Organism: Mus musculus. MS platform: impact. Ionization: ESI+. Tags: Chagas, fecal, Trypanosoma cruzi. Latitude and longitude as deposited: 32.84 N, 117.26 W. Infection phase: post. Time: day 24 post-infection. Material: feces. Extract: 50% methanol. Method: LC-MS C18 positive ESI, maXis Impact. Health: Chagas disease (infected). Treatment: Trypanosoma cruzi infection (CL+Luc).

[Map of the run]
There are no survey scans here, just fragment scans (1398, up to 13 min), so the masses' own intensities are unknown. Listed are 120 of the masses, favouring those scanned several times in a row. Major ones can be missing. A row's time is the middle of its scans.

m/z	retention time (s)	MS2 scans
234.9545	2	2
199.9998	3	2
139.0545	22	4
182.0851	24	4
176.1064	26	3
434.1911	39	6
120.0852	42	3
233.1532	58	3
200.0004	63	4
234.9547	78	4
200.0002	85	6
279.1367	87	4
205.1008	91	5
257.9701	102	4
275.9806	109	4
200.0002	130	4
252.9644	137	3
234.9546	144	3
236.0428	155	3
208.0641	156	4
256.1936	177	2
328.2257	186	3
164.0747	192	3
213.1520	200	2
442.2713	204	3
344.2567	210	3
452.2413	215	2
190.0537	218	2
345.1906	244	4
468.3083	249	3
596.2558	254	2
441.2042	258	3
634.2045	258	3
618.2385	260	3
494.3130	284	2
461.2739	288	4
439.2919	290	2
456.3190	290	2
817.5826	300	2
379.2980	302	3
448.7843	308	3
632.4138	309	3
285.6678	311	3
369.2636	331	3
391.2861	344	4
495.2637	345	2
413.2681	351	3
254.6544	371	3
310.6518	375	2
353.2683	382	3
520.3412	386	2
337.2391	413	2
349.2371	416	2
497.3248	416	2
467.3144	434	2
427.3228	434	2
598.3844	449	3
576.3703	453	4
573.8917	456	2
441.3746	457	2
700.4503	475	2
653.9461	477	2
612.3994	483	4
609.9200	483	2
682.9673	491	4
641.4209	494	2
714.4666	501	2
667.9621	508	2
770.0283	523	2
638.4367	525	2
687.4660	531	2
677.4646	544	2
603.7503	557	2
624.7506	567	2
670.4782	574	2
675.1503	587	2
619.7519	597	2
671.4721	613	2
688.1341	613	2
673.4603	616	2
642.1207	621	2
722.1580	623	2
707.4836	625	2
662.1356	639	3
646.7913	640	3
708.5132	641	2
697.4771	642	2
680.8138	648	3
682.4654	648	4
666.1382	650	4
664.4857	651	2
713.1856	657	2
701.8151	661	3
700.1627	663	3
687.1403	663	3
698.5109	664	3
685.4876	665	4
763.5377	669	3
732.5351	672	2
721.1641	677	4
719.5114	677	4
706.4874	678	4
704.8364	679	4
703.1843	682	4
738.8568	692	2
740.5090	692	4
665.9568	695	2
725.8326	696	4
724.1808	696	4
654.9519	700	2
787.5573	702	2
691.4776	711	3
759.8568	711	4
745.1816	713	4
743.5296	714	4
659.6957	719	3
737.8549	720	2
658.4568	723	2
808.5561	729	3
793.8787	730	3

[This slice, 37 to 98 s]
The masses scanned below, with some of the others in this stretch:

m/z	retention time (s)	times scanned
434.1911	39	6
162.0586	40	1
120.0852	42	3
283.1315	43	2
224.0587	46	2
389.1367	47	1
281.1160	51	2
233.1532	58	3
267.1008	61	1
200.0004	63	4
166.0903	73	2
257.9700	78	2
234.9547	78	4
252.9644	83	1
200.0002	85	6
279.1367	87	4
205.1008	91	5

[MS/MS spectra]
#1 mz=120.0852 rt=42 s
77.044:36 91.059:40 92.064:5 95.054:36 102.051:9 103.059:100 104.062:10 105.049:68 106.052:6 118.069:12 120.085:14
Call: Best ion formula, uncertain: C5H14NS+. This spectrum alone may not be enough to confirm it.

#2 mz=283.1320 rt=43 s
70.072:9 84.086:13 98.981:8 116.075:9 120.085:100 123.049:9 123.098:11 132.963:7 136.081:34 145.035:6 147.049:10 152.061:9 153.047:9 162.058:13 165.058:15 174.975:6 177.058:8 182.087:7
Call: Best ion formula, uncertain: C13H19N2O5+. A better scan would help confirm this. Some main peaks are unassigned, so the spectrum may be mixed.

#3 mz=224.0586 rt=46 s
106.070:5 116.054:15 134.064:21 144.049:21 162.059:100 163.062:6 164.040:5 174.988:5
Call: Ranked ion formulas (unconfirmed): C7H14NO5S+ 0.66. Top candidate: [M+H]+ of C7H13NO5S. If C7H14NO5S+: fragments: 164.040 C5H10NO3S+, 162.059 C6H12NO2S+, 144.049 C6H10NOS+, 134.064 C5H12NOS+, 116.054 C5H10NS+, 106.070 C4H12NS+.

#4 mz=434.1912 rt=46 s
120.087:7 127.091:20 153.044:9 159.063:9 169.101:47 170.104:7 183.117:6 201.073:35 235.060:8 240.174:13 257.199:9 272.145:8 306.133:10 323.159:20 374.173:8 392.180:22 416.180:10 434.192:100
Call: Likely formula C17H31N5O4S2 ([M+H]+, ion C17H32N5O4S2+). A better scan would help confirm this.
Assigned peaks: m/z 169.101 C13H13+ | m/z 183.117 C14H15+ | m/z 201.073 C13H13S+ | m/z 257.199 C12H25N4O2+ loss of C5H7NO2S2 | m/z 272.145 C12H22N3O2S+ loss of C5H10N2O2S | m/z 306.133 C12H24N3O2S2+ loss of C5H8N2O2 | m/z 323.159 C12H27N4O2S2+ loss of C5H5NO2 | m/z 374.173 C15H28N5O2S2+ loss of C2H4O2 | m/z 392.180 C15H30N5O3S2+ loss of C2H2O | m/z 416.180 C17H30N5O3S2+ loss of H2O | m/z 434.192 C17H32N5O4S2+ (precursor)

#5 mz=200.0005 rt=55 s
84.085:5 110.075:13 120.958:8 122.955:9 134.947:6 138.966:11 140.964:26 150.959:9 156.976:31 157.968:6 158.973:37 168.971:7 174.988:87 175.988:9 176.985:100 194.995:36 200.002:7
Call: Likely inorganic or metal-containing ion.

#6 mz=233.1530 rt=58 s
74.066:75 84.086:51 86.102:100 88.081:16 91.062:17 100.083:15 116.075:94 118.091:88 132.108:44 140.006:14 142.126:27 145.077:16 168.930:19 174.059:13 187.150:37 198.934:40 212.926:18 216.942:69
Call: Best ion formula, uncertain: C10H21N2O4+. A better scan would help confirm this. Some main peaks are unassigned, so the spectrum may be mixed.

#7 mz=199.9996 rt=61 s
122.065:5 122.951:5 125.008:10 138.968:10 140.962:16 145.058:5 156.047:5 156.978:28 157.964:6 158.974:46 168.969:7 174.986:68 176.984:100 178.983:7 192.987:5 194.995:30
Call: Likely inorganic or metal-containing ion.

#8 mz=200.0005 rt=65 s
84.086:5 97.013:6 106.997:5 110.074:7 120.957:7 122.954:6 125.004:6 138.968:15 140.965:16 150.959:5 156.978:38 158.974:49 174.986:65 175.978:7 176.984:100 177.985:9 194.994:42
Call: Likely inorganic or metal-containing ion.

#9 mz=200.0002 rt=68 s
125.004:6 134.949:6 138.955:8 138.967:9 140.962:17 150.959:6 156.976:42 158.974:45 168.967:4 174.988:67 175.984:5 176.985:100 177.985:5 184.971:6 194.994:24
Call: Likely inorganic or metal-containing ion.

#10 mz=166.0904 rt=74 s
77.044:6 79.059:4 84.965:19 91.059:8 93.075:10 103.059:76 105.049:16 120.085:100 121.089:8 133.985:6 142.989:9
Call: Precursor loses CH2O2 to 120.085. Ranked ion formulas (unconfirmed): C6H16NO2S+ 0.63. Top candidate: [M+H]+ of C6H15NO2S. If C6H16NO2S+: assigned ions: 120.085 C5H14NS+, 103.059 C5H11S+, 91.059 C4H11S+, 77.044 C3H9S+.

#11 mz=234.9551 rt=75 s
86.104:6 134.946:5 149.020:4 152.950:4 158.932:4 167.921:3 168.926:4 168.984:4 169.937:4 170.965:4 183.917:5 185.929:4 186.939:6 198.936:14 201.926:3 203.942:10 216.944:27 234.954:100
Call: Likely inorganic or metal-containing ion.

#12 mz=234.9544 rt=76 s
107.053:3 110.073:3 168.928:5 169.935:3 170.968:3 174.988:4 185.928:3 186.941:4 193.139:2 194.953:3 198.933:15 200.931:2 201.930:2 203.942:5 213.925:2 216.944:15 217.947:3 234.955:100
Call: Likely inorganic or metal-containing ion. A better scan would help confirm this.

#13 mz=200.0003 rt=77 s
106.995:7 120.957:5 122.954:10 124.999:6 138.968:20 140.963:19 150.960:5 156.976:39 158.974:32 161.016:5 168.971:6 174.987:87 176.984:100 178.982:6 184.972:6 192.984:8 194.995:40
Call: Likely inorganic or metal-containing ion.

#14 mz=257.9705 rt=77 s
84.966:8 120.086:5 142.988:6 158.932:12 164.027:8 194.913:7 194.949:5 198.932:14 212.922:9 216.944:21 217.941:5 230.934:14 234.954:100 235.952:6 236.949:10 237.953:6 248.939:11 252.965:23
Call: Likely inorganic or metal-containing ion.

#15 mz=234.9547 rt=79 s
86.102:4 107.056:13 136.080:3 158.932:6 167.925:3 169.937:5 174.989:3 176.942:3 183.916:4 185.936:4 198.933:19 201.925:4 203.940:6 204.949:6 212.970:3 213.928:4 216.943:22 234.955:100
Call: Likely inorganic or metal-containing ion.

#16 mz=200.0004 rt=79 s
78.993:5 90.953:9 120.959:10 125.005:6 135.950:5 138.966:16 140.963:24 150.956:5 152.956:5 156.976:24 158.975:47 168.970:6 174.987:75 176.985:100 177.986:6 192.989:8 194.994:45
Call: Likely inorganic or metal-containing ion.

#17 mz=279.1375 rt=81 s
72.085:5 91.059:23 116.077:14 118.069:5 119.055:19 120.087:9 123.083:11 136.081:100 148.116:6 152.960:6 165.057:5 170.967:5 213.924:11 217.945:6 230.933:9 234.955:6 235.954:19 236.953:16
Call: Best ion formula, uncertain: C14H19N2O4+. A better scan would help confirm this. Some main peaks are unassigned, so the spectrum may be mixed.

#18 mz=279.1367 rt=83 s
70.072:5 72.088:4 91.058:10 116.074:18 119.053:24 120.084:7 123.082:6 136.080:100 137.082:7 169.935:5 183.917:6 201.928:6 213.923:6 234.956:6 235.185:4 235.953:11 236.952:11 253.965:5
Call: Best ion formula, uncertain: C14H19N2O4+. A better scan would help confirm this. Some main peaks are unassigned, so the spectrum may be mixed.

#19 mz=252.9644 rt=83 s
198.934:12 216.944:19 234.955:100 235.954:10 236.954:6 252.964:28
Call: Likely inorganic or metal-containing ion.

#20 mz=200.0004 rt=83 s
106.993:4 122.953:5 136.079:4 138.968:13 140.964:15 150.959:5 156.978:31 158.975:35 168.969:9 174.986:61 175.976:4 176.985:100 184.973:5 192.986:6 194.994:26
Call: Likely inorganic or metal-containing ion.

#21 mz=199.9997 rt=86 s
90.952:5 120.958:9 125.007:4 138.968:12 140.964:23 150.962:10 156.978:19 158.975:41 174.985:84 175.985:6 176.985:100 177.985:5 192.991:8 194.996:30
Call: Likely inorganic or metal-containing ion.

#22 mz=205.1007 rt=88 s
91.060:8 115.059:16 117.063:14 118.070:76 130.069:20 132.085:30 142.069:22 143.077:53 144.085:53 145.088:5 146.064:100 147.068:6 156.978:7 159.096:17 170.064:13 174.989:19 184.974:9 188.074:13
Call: Likely formula C11H12N2O2 ([M+H]+, ion C11H13N2O2+). Some main peaks are unassigned, so the spectrum may be mixed.

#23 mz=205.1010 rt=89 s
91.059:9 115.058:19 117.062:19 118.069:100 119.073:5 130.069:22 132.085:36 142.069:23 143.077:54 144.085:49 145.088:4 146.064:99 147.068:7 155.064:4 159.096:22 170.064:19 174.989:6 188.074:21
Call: Likely formula C11H12N2O2 ([M+H]+, ion C11H13N2O2+). Some main peaks are unassigned, so the spectrum may be mixed.

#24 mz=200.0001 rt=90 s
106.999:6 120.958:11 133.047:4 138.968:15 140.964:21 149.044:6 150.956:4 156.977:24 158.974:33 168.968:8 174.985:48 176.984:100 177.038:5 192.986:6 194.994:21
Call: Likely inorganic or metal-containing ion.

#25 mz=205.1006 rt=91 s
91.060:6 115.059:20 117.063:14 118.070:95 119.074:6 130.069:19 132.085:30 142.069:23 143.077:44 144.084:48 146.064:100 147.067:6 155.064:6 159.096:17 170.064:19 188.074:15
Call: Likely formula C11H12N2O2 ([M+H]+, ion C11H13N2O2+). Some main peaks are unassigned, so the spectrum may be mixed.

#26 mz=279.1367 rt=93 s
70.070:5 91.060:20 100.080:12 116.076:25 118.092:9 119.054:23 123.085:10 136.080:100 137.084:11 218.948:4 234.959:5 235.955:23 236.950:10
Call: Best ion formula, uncertain: C14H19N2O4+. A better scan would help confirm this. Some main peaks are unassigned, so the spectrum may be mixed.

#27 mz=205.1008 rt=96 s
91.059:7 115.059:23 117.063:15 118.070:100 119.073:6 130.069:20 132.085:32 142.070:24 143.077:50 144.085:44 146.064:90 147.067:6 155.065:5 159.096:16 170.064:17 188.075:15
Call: Likely formula C11H12N2O2 ([M+H]+, ion C11H13N2O2+). Some main peaks are unassigned, so the spectrum may be mixed.

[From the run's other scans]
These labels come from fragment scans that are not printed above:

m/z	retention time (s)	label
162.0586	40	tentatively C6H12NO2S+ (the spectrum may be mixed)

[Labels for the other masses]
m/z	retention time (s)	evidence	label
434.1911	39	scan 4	probably C17H31N5O4S2 [M+H]+
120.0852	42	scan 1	tentatively C5H14NS+
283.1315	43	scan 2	tentatively C13H19N2O5+ (the spectrum may be mixed)
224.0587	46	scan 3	unknown
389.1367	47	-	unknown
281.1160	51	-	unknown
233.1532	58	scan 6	tentatively C10H21N2O4+ (the spectrum may be mixed)
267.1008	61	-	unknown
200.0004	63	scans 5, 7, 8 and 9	probably an inorganic or metal-containing ion
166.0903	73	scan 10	unknown
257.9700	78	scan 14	probably an inorganic or metal-containing ion
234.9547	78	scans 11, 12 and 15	probably an inorganic or metal-containing ion
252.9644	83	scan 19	probably an inorganic or metal-containing ion
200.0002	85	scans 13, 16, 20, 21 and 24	probably an inorganic or metal-containing ion
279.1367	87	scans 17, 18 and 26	tentatively C14H19N2O4+ (the spectrum may be mixed)
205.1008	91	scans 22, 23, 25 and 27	probably C11H12N2O2 [M+H]+ (the spectrum may be mixed)